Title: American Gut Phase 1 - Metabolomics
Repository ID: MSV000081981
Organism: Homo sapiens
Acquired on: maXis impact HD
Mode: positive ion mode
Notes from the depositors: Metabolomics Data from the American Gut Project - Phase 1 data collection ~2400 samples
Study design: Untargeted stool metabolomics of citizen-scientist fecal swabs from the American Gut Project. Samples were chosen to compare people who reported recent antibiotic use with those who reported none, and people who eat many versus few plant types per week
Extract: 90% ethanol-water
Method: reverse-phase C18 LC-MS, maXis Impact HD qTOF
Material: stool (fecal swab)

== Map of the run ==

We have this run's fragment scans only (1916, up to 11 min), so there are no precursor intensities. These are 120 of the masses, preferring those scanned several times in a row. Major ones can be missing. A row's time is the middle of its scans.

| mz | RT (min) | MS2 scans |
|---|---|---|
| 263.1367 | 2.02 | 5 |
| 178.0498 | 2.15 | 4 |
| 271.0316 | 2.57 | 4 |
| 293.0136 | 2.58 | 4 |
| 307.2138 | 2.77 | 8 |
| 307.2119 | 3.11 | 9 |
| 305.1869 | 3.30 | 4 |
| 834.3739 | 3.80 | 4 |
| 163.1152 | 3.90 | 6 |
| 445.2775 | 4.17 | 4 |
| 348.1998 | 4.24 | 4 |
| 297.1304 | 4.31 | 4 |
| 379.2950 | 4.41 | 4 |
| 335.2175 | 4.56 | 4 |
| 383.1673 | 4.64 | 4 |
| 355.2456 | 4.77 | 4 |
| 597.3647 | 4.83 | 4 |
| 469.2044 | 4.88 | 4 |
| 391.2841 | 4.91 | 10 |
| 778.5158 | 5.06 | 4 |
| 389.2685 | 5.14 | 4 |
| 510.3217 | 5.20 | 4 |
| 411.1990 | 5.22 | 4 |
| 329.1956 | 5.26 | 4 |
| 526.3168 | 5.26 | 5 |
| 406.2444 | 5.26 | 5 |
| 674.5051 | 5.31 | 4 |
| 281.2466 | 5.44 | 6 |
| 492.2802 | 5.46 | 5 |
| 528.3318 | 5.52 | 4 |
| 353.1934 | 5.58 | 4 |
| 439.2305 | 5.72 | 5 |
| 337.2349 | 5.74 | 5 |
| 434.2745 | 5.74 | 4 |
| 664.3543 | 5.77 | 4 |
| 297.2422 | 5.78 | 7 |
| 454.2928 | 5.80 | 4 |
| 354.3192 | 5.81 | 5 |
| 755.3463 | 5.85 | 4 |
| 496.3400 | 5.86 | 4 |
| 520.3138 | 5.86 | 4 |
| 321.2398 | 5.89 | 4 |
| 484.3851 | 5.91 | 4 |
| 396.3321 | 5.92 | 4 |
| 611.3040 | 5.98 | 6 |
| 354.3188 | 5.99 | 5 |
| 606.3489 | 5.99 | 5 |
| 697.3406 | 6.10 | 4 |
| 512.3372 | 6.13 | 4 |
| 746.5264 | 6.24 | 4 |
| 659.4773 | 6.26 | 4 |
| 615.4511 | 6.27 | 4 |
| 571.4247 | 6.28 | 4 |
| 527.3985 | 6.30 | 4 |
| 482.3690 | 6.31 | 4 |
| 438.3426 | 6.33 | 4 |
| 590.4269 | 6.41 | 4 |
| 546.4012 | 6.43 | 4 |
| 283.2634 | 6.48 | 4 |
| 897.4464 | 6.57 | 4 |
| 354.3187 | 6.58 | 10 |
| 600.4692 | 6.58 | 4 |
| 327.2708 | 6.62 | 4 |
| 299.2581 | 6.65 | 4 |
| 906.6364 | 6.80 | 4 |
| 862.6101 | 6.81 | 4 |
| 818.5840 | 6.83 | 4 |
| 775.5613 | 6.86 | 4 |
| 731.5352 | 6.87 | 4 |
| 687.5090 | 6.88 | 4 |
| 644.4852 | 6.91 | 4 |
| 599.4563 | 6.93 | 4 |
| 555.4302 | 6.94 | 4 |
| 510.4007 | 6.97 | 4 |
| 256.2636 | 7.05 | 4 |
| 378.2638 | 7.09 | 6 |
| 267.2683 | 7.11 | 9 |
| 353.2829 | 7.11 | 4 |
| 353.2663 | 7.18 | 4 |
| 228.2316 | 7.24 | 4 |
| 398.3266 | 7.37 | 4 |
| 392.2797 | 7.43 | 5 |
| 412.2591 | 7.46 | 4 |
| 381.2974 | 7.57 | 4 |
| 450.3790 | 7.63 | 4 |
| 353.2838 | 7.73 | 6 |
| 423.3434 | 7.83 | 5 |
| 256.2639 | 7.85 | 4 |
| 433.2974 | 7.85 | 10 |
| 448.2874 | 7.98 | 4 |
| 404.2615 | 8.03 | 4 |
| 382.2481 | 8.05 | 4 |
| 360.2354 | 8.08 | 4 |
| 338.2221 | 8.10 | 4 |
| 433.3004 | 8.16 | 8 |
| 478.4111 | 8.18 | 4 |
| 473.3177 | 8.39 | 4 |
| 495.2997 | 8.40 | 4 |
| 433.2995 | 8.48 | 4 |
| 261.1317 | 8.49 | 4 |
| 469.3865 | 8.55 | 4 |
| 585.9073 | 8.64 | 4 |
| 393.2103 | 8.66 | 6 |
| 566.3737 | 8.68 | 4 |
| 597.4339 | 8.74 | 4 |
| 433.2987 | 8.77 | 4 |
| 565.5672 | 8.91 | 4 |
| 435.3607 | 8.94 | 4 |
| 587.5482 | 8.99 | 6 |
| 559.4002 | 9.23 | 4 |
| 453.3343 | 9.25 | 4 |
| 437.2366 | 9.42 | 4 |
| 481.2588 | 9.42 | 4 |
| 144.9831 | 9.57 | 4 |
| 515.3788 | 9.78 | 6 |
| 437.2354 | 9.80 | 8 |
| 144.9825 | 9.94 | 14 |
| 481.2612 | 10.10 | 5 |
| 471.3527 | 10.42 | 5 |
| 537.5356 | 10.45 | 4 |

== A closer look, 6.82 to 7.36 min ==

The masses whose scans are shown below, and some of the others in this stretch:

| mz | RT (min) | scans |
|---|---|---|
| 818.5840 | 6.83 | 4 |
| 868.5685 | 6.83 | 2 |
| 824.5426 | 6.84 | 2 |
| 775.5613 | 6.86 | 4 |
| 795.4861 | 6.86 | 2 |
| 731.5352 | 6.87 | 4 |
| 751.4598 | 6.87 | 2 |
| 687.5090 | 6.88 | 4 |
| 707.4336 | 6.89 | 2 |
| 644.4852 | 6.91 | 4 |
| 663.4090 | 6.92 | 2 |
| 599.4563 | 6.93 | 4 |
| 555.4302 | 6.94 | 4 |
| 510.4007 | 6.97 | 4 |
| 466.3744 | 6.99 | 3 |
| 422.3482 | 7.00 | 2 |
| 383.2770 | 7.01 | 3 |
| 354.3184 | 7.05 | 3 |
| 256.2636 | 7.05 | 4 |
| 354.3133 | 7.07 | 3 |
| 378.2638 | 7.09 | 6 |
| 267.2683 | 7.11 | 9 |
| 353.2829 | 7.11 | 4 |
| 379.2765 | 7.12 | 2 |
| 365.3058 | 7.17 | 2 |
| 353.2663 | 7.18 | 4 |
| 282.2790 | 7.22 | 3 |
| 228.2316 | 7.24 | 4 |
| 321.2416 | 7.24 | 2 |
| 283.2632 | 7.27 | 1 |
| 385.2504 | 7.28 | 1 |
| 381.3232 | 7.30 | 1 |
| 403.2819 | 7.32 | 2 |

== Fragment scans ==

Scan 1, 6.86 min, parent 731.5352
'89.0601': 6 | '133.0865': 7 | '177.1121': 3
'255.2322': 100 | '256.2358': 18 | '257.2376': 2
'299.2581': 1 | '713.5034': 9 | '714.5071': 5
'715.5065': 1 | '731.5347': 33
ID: By mass alone: 133.0865 C6H13O3+, 89.0601 C4H9O2+.

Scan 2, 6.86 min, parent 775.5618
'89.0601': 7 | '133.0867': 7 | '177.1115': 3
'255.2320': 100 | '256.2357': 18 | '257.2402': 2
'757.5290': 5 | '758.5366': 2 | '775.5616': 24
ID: Ion formula probably C39H81O14+. The selected precursor is its M+2 isotope peak.

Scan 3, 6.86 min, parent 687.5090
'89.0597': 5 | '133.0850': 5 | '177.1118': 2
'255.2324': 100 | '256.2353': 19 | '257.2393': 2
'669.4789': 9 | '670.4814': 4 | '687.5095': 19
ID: Ion formula probably C35H73O12+. The selected precursor is its M+2 isotope peak.

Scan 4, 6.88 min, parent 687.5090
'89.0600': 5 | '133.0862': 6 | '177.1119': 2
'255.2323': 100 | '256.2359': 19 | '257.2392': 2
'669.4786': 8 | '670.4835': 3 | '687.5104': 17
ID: Ion formula probably C35H73O12+. The selected precursor is its M+2 isotope peak.

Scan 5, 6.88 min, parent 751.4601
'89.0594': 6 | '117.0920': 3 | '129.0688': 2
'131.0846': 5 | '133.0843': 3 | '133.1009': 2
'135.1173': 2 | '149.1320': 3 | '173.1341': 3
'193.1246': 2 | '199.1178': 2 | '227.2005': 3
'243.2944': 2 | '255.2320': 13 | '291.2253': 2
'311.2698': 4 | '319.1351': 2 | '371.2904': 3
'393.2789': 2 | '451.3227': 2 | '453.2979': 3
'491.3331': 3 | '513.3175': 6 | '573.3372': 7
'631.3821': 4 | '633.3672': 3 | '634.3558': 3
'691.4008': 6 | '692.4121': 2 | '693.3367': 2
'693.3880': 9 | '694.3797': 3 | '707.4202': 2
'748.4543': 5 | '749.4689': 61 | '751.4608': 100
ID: By mass alone: 149.1320 C11H17+, 131.0846 C10H11+, 89.0594 C4H9O2+.

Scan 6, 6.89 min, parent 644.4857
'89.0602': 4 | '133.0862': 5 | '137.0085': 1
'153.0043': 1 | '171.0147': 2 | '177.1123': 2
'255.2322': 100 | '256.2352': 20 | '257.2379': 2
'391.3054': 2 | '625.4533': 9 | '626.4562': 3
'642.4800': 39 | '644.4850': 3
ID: Ion formula probably C34H71KNO7+. Another ion of the same compound would help confirm this.

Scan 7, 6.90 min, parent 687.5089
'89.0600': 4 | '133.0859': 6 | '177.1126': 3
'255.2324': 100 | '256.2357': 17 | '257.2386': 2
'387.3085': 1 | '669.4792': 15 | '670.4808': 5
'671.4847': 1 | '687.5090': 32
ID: Ion C35H73O12+, likely [M+H]+ of C35H72O12; structure open. The selected precursor is its M+2 isotope peak.

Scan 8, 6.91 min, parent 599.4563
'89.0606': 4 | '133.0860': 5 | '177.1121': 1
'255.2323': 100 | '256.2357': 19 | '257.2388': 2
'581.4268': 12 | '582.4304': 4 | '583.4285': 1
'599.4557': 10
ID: Ion formula probably C31H65O10+. The selected precursor is its M+2 isotope peak.

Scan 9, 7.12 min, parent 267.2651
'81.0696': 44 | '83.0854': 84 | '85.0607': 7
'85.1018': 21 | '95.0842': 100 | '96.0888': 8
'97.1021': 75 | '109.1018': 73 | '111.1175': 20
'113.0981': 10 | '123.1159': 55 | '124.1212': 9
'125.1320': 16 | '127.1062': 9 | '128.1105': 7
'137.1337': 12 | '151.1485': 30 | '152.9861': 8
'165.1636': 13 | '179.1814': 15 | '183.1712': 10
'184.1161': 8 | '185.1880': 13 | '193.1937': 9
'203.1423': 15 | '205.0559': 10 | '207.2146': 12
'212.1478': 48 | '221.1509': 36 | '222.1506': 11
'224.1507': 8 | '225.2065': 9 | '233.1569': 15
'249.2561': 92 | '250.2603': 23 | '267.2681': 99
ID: No confident match or formula.

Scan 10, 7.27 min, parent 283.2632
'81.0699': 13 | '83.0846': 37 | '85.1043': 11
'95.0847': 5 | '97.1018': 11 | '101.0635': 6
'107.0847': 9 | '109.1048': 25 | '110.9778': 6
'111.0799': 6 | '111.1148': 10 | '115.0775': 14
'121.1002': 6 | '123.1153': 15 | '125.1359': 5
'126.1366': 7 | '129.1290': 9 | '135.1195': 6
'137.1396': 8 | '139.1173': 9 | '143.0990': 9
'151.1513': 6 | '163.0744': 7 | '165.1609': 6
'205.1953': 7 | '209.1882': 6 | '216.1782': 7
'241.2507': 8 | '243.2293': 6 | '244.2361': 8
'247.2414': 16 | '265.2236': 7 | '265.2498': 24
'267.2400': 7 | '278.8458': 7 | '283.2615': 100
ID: Assigned ions: 247.2414 C18H31+, 83.0846 C6H11+. The ion is C18H35O2+.

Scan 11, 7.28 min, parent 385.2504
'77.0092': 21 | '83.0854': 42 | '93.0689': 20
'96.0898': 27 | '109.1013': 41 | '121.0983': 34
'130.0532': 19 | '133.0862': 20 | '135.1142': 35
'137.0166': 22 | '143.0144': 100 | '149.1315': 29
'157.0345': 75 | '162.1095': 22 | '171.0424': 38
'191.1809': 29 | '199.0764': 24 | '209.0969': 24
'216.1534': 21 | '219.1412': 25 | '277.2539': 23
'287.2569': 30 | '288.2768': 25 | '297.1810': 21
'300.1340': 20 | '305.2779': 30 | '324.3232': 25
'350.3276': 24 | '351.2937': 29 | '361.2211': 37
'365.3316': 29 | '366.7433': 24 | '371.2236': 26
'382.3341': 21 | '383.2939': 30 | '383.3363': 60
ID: By mass alone: 149.1315 C11H17+, 133.0862 C6H13O3+, 109.1013 C8H13+, 93.0689 C7H9+, 83.0854 C6H11+. Often a marker: 133.0862 (polyethylene glycol unit); isomers are possible.

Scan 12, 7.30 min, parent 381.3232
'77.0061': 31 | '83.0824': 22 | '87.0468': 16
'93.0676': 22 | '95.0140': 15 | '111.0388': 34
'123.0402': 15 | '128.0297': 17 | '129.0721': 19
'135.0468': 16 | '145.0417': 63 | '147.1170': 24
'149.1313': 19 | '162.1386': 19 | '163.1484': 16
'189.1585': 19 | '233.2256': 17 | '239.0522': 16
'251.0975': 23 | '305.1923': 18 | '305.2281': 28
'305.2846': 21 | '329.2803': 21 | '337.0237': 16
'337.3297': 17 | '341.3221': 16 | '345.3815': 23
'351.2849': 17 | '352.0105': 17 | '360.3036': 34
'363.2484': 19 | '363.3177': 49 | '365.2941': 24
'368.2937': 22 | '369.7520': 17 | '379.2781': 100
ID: By mass alone: 163.1484 C12H19+, 149.1313 C11H17+, 147.1170 C11H15+.

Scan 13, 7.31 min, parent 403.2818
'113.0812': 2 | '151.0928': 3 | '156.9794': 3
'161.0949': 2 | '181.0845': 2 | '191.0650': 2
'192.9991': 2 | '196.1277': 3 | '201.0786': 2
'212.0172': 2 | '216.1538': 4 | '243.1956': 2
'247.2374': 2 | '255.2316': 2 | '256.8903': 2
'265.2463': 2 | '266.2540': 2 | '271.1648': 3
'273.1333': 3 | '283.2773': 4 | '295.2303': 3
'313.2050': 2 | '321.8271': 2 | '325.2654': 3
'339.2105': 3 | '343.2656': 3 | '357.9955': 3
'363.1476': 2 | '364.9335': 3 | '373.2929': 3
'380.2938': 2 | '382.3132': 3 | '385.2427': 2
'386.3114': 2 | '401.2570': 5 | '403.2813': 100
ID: Ion formula probably C23H40NaO4+. Another ion of the same compound would help confirm this.

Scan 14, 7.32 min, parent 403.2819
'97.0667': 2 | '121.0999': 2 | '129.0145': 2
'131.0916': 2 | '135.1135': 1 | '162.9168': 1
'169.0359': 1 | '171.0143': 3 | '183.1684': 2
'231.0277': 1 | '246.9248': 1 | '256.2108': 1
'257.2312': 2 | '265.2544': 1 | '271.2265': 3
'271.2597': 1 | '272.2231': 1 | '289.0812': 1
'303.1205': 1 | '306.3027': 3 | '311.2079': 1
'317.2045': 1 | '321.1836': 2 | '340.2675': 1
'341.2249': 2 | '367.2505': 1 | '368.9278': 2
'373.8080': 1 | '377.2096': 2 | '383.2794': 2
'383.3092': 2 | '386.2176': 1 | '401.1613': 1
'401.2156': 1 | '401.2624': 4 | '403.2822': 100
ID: Ion formula probably C23H40NaO4+. Another ion of the same compound would help confirm this.

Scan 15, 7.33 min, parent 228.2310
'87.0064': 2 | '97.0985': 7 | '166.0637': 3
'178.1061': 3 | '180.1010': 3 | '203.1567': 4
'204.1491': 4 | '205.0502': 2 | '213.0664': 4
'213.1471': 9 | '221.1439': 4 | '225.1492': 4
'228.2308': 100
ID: Ion formula probably C14H30NO+. This scan alone may not settle the call.

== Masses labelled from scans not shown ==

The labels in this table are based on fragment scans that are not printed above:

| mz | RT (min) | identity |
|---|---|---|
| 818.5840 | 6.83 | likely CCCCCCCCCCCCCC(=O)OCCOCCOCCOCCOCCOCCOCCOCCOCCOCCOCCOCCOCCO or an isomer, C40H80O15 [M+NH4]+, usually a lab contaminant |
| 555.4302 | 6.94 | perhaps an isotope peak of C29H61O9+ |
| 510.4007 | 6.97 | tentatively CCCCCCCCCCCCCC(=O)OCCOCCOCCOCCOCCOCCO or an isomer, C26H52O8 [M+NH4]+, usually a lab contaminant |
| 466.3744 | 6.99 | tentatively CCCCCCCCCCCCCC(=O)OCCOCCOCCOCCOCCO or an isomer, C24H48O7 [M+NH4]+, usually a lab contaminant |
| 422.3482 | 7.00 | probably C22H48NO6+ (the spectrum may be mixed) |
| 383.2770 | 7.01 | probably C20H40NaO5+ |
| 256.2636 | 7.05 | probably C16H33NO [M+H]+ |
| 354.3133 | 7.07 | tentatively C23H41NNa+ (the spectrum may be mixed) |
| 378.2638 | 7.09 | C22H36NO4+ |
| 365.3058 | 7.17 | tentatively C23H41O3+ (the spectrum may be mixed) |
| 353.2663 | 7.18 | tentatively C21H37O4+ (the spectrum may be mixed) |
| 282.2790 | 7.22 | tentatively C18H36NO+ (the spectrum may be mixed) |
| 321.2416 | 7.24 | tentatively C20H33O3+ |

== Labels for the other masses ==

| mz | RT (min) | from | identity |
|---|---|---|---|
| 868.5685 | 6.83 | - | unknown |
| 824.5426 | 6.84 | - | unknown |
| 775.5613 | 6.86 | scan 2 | perhaps an isotope peak of C39H81O14+ |
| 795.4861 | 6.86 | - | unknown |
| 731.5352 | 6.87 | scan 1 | unknown |
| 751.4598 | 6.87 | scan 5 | unknown |
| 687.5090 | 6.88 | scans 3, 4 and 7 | perhaps an isotope peak of C35H73O12+ |
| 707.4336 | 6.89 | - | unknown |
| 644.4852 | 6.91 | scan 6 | tentatively C34H71KNO7+ |
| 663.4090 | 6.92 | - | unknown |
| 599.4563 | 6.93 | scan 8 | perhaps an isotope peak of C31H65O10+ |
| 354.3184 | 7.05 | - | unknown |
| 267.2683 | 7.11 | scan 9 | unknown |
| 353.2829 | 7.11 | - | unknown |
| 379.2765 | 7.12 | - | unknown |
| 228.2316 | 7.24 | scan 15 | tentatively C14H30NO+ |
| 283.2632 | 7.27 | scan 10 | probably C18H35O2+ |
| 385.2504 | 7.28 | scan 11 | unknown |
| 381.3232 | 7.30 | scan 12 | unknown |
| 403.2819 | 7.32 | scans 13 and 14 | tentatively C23H40NaO4+ |